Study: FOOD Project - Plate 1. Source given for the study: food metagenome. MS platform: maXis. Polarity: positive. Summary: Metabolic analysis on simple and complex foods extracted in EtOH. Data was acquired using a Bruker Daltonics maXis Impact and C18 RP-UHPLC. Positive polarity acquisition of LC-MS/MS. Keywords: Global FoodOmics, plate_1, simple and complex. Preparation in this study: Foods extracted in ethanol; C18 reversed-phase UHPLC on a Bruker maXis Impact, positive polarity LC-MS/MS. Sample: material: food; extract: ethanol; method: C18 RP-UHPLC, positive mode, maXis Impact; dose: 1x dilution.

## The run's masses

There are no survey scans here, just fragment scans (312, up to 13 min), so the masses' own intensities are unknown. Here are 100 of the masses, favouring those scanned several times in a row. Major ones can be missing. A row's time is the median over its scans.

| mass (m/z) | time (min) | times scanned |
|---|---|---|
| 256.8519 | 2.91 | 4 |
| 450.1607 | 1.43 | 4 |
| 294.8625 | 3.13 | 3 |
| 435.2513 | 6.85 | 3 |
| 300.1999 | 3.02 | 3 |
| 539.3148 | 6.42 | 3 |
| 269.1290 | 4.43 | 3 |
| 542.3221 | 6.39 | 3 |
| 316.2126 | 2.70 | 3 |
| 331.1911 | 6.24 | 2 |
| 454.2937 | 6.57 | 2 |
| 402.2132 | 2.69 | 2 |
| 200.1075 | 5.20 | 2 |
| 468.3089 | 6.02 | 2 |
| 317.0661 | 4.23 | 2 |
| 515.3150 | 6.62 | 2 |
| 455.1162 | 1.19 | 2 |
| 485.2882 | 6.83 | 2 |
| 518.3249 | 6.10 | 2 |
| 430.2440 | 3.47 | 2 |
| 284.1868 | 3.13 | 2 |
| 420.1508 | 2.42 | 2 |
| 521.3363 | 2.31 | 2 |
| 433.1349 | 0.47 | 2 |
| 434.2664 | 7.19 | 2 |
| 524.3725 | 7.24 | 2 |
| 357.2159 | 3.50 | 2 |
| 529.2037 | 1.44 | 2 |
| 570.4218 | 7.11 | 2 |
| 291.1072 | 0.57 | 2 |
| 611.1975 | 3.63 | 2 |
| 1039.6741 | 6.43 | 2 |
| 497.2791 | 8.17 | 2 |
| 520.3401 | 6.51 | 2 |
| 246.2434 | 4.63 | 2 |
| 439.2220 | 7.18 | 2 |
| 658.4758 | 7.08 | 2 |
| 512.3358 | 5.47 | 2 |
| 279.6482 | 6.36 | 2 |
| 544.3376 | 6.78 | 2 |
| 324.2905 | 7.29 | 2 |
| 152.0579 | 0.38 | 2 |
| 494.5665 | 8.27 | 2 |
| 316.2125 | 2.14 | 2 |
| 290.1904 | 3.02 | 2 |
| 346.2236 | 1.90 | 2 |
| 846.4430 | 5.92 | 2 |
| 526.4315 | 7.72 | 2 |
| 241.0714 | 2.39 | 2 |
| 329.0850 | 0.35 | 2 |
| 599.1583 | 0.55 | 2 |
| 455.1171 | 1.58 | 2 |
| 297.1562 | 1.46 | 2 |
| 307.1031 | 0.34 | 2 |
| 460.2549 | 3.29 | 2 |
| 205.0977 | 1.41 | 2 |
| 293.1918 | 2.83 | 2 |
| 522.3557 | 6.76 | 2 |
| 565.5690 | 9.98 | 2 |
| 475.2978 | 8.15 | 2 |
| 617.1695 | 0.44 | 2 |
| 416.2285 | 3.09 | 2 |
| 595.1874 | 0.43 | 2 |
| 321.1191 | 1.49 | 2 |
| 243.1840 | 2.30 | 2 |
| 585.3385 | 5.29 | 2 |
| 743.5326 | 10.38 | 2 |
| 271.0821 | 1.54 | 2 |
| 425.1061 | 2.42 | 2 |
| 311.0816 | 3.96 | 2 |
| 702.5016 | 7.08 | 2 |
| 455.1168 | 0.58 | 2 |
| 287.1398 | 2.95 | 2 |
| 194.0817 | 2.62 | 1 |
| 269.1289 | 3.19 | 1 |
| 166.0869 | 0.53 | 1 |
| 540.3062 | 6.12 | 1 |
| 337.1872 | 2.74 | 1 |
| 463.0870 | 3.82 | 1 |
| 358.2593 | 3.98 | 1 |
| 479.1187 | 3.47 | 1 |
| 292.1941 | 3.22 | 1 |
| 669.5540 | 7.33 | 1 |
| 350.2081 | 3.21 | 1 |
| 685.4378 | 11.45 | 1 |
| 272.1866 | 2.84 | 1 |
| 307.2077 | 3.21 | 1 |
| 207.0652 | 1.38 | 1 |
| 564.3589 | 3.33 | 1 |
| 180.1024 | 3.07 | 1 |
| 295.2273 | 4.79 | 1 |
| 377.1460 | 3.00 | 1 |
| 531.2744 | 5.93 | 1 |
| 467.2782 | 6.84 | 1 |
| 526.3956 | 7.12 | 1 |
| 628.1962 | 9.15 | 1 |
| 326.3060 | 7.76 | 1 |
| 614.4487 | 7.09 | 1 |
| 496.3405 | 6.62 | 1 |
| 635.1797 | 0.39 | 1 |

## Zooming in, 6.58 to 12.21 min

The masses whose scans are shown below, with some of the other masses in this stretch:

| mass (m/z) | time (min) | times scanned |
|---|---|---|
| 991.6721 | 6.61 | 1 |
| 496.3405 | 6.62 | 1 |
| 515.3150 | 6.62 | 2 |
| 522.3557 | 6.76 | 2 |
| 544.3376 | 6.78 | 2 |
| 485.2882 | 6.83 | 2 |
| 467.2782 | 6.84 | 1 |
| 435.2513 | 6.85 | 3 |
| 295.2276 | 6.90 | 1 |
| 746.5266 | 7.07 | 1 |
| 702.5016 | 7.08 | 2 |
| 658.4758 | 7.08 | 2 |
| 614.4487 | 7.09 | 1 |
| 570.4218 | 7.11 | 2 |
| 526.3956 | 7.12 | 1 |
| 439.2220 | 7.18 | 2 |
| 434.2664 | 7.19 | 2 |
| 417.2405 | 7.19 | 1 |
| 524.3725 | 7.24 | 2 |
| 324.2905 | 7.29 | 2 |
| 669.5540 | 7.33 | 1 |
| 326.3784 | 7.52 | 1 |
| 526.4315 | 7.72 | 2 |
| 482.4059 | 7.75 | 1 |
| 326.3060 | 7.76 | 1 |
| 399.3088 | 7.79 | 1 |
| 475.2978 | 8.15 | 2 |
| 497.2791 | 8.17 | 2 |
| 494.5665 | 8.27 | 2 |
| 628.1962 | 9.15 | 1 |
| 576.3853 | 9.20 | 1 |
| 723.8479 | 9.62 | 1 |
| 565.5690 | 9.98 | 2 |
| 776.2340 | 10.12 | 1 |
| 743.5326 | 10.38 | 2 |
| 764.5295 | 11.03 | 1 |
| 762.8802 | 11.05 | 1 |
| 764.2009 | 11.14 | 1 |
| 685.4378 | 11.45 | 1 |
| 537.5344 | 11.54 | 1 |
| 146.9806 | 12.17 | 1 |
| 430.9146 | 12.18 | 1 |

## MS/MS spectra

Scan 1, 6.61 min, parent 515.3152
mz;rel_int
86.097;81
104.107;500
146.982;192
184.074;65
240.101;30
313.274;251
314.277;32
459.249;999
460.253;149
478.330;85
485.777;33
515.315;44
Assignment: Fragments with one fitting formula: 104.107 C5H14NO+, 86.097 C5H12N+. No formula scored well. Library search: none.

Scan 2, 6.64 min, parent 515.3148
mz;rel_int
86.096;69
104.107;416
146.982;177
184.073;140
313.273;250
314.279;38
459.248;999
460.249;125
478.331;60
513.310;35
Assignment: Fragments with one fitting formula: 104.107 C5H14NO+, 86.096 C5H12N+. No formula scored well. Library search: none.

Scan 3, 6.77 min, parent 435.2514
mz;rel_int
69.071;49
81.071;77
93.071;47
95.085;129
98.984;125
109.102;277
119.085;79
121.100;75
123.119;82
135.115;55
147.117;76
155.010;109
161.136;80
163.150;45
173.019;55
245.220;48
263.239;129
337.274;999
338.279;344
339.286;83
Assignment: Likely formula C21H39O7P ([M+H]+, ion C21H40O7P+). (p = 0.80). Likely class: Glycerophospholipids. A better scan would help confirm this.
Peak formulas, by exact mass: 81.071 = C6H9+ | 98.984 = H4O4P+ | 109.102 = C8H13+ | 147.117 = C11H15+ | 337.274 = C21H37O3+

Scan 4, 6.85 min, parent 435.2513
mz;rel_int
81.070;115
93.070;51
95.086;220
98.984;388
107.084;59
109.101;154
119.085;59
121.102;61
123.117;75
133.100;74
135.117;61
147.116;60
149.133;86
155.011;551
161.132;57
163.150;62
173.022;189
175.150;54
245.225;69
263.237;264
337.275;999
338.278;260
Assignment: Tentatively the lipid LPA 18:2 (C21H39O7P, [M+H]+). (p = 0.58).
Peak formulas, by exact mass: 81.070 = C6H9+ | 93.070 = C7H9+ | 95.086 = C7H11+ | 98.984 = H4O4P+ | 109.101 = C8H13+ | 119.085 = C9H11+ | 121.102 = C9H13+ | 123.117 = C9H15+ | 135.117 = C10H15+ | 147.116 = C11H15+ | 149.133 = C11H17+ | 155.011 = C3H8O5P+ | 161.132 = C12H17+ | 173.022 = C3H10O6P+ | 263.237 = C18H31O+ | 337.275 = C21H37O3+

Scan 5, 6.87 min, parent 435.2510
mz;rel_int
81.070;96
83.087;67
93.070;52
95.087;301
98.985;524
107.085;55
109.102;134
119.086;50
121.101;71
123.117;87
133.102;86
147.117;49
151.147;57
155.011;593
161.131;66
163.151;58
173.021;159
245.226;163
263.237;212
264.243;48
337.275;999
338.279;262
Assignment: Tentatively the lipid LPA 18:2 (C21H39O7P, [M+H]+). (p = 0.58).
Peak formulas, by exact mass: 81.070 = C6H9+ | 93.070 = C7H9+ | 98.985 = H4O4P+ | 107.085 = C8H11+ | 109.102 = C8H13+ | 119.086 = C9H11+ | 121.101 = C9H13+ | 123.117 = C9H15+ | 133.102 = C10H13+ | 147.117 = C11H15+ | 155.011 = C3H8O5P+ | 173.021 = C3H10O6P+ | 245.226 = C18H29+ | 263.237 = C18H31O+ | 337.275 = C21H37O3+

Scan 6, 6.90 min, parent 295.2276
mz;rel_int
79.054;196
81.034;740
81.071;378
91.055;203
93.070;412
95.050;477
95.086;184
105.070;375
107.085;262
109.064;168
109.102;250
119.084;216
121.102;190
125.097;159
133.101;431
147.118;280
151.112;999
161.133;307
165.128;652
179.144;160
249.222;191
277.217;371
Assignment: Probably FA 18:3;O, C18H30O3, as [M+H]+. (p = 0.70).
Peak formulas, by exact mass: 79.054 = C6H7+ | 81.034 = C5H5O+ | 81.071 = C6H9+ | 91.055 = C7H7+ | 93.070 = C7H9+ | 95.050 = C6H7O+ | 95.086 = C7H11+ | 105.070 = C8H9+ | 107.085 = C8H11+ | 109.064 = C7H9O+ | 109.102 = C8H13+ | 121.102 = C9H13+ | 125.097 = C8H13O+ | 133.101 = C10H13+ | 151.112 = C10H15O+ | 161.133 = C12H17+ | 165.128 = C11H17O+ | 249.222 = C17H29O+ | 277.217 = C18H29O2+

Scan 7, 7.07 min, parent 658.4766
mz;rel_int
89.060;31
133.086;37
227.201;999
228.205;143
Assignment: Likely CCCCCCCCCCCC(=O)OCCOCCOCCOCCOCCOCCOCCOCCOCCOCCO or a close isomer (C32H64O12, [M+NH4]+). (p = 0.75). Likely class: Fatty Acyls.
Peak formulas, by exact mass: 227.201 = C14H27O2+

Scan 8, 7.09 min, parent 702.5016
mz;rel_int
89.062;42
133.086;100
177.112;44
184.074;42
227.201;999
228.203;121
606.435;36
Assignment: Likely CCCCCCCCCCCC(=O)OCCOCCOCCOCCOCCOCCOCCOCCOCCOCCOCCO or a close isomer (C34H68O13, [M+NH4]+). (p = 0.75). Likely class: Fatty Acyls.
Peak formulas, by exact mass: 133.086 = C6H13O3+ | 177.112 = C8H17O4+ | 227.201 = C14H27O2+

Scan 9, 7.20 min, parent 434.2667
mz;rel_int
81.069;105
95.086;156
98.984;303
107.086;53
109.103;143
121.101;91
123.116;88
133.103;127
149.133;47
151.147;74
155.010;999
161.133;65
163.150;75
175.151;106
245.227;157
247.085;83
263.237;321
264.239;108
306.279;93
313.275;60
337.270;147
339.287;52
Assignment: Fragments with one fitting formula: 161.133 C12H17+, 107.086 C8H11+. No formula scored well. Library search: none.

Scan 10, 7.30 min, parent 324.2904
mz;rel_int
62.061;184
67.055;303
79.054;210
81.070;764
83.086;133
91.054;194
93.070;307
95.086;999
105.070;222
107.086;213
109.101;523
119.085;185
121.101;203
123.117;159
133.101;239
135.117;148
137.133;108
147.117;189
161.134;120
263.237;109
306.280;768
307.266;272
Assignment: Likely formula C20H37NO2 ([M+H]+, ion C20H38NO2+). (p = 0.98).
Peak formulas, by exact mass: 67.055 = C5H7+ | 79.054 = C6H7+ | 81.070 = C6H9+ | 83.086 = C6H11+ | 91.054 = C7H7+ | 93.070 = C7H9+ | 95.086 = C7H11+ | 105.070 = C8H9+ | 107.086 = C8H11+ | 109.101 = C8H13+ | 119.085 = C9H11+ | 121.101 = C9H13+ | 123.117 = C9H15+ | 133.101 = C10H13+ | 135.117 = C10H15+ | 137.133 = C10H17+ | 147.117 = C11H15+ | 161.134 = C12H17+ | 263.237 = C18H31O+ | 306.280 = C20H36NO+

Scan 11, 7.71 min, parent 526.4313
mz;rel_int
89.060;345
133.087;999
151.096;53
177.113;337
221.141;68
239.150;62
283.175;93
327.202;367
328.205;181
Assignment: Likely formula C27H56O8 ([M+NH4]+, ion C27H60NO8+).

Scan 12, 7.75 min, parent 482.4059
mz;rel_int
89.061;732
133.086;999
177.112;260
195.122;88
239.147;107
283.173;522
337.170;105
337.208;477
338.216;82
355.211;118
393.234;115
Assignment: Likely formula C25H52O7 ([M+NH4]+, ion C25H56NO7+). (p = 0.84). Likely class: Organooxygen compounds. A better scan would help confirm this.
Chance of each structure for C25H52O7 [M+NH4]+: CCCCCCCCCCCCCOCCOCCOCCOCCOCCOCCO, p=0.22 | CCCCCCCCCCCC(C)OCCOCCOCCOCCOCCOCCO (in silico), p=0.06 | something else, p=0.72
Peak formulas, by exact mass: 195.122 = C8H19O5+

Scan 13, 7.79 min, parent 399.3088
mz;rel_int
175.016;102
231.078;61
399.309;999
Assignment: Best ion formula, uncertain: C21H44NaO5+. This ion alone may not settle the call.

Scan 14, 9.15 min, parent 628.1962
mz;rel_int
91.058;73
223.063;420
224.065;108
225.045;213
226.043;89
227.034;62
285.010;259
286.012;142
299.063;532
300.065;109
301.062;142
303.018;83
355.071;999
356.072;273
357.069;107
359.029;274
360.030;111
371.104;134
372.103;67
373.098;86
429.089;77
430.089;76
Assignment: Reads as siloxane background ion. (p = 0.95)

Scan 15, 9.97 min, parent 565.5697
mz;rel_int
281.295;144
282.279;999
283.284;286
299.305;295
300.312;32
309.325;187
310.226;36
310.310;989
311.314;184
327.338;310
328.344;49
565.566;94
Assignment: Likely N-[2-(hexadecanoylamino)ethyl]octadecanamide, CCCCCCCCCCCCCCCCCC(=O)NCCNC(=O)CCCCCCCCCCCCCCC or a close isomer (C36H72N2O2, [M+H]+). (p = 0.73). Likely class: Fatty Acyls.
Peak formulas, by exact mass: 281.295 = C18H37N2+ | 282.279 = C18H36NO+ | 299.305 = C18H39N2O+ | 310.310 = C20H40NO+ | 327.338 = C20H43N2O+ | 565.566 = precursor

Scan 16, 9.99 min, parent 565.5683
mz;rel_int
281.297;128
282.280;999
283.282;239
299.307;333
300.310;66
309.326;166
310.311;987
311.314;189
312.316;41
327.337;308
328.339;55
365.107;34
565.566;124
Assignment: Likely N-[2-(hexadecanoylamino)ethyl]octadecanamide, CCCCCCCCCCCCCCCCCC(=O)NCCNC(=O)CCCCCCCCCCCCCCC or a close isomer (C36H72N2O2, [M+H]+). (p = 0.73). Likely class: Fatty Acyls.
Peak formulas, by exact mass: 282.280 = C18H36NO+ | 299.307 = C18H39N2O+ | 309.326 = C20H41N2+ | 310.311 = C20H40NO+ | 327.337 = C20H43N2O+ | 565.566 = precursor

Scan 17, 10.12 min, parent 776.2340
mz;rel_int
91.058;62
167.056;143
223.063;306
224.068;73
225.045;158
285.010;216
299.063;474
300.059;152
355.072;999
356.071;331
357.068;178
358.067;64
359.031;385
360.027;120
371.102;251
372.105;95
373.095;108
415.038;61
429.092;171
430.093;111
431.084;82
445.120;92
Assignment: Reads as siloxane background ion. (p = 0.95)

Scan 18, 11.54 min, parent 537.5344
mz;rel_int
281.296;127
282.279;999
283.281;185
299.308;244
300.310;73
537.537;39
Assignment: Tentatively N-[2-(hexadecanoylamino)ethyl]hexadecanamide, CCCCCCCCCCCCCCCC(=O)NCCNC(=O)CCCCCCCCCCCCCCC or a related isomer (C34H68N2O2, [M+H]+). (p = 0.68). Likely class: Fatty Acyls.
Peak formulas, by exact mass: 281.296 = C18H37N2+ | 282.279 = C18H36NO+ | 537.537 = precursor

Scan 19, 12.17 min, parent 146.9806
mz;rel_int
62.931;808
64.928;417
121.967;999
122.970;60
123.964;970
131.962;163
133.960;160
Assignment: Reads as inorganic or metal-containing ion. (p = 0.80)

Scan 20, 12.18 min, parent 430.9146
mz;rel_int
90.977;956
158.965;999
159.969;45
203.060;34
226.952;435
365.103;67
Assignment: Reads as salt cluster ion. (p = 0.84)

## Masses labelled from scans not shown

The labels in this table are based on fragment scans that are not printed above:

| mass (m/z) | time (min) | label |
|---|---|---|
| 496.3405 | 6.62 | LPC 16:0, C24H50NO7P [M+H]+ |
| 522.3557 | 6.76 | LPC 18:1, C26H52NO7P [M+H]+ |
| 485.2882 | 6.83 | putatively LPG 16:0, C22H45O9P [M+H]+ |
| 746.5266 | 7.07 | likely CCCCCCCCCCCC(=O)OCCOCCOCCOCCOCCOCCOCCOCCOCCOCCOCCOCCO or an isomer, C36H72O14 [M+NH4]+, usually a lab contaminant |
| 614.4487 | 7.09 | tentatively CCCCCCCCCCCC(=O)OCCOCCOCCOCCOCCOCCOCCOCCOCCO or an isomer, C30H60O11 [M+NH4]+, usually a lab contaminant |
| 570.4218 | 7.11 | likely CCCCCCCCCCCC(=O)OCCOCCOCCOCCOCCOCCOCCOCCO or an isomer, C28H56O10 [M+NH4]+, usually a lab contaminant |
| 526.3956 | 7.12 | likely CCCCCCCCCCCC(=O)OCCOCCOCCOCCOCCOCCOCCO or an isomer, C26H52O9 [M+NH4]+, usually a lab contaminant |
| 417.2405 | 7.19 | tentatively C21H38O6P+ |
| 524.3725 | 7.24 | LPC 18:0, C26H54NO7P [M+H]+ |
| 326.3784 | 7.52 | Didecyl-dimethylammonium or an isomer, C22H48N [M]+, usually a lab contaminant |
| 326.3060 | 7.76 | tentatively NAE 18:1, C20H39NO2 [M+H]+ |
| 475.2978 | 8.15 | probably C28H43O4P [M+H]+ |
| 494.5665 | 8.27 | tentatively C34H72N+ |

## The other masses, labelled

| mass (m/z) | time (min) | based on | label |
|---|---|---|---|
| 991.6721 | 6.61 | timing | probably [2M+H]+ of the molecule that gives 496.3405 (LPC 16:0) |
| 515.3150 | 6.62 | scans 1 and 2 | not assigned |
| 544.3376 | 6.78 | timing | probably [M+Na]+ of the molecule that gives 522.3557 (LPC 18:1) |
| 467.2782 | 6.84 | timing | probably [M+H-H2O]+ of the molecule that gives 485.2882 (putatively LPG 16:0) |
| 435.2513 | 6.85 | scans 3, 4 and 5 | tentatively LPA 18:2, C21H39O7P [M+H]+ |
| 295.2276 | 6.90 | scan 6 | likely FA 18:3;O, C18H30O3 [M+H]+ |
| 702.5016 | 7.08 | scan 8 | likely CCCCCCCCCCCC(=O)OCCOCCOCCOCCOCCOCCOCCOCCOCCOCCOCCO or an isomer, C34H68O13 [M+NH4]+, usually a lab contaminant |
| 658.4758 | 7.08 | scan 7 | likely CCCCCCCCCCCC(=O)OCCOCCOCCOCCOCCOCCOCCOCCOCCOCCO or an isomer, C32H64O12 [M+NH4]+, usually a lab contaminant |
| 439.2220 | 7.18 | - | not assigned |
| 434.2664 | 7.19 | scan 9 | not assigned |
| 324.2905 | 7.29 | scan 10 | probably C20H37NO2 [M+H]+ |
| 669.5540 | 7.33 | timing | probably [2M+Na]+ of the molecule that gives 324.2905 (C20H37NO2) |
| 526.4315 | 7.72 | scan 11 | probably C27H56O8 [M+NH4]+ |
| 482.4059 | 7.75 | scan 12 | probably C25H52O7 [M+NH4]+ |
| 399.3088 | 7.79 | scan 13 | tentatively C21H44NaO5+ |
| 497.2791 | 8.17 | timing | probably [M+Na]+ of the molecule that gives 475.2978 (C28H43O4P) |
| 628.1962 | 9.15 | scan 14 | probably a siloxane background ion |
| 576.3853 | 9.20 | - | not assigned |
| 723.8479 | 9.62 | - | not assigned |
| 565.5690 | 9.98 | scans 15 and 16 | likely N-[2-(hexadecanoylamino)ethyl]octadecanamide or an isomer, C36H72N2O2 [M+H]+, usually a lab contaminant |
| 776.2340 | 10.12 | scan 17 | probably a siloxane background ion |
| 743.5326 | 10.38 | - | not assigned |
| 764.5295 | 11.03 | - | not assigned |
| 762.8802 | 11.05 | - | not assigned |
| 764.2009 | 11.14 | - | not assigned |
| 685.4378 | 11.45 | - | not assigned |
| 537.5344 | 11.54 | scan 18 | tentatively N-[2-(hexadecanoylamino)ethyl]hexadecanamide or an isomer, C34H68N2O2 [M+H]+, usually a lab contaminant |
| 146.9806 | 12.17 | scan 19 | probably an inorganic or metal-containing ion |
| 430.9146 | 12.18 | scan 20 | probably a salt cluster ion |

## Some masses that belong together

- At 6.62 min, 2 masses probably come from one molecule, LPC 16:0 (C24H50NO7P): 496.3405 [M+H]+ and 991.6721 [2M+H]+.
- At 6.76 min, 2 masses probably come from one molecule, LPC 18:1 (C26H52NO7P): 522.3557 [M+H]+ and 544.3376 [M+Na]+.
- At 6.83 min, 2 masses probably come from one molecule, putatively LPG 16:0 (C22H45O9P): 485.2882 [M+H]+ and 467.2782 [M+H-H2O]+.
- At 7.29 min, 2 masses probably come from one molecule, C20H37NO2: 324.2905 [M+H]+ and 669.5540 [2M+Na]+.
- At 8.15 min, 2 masses probably come from one molecule, C28H43O4P: 475.2978 [M+H]+ and 497.2791 [M+Na]+.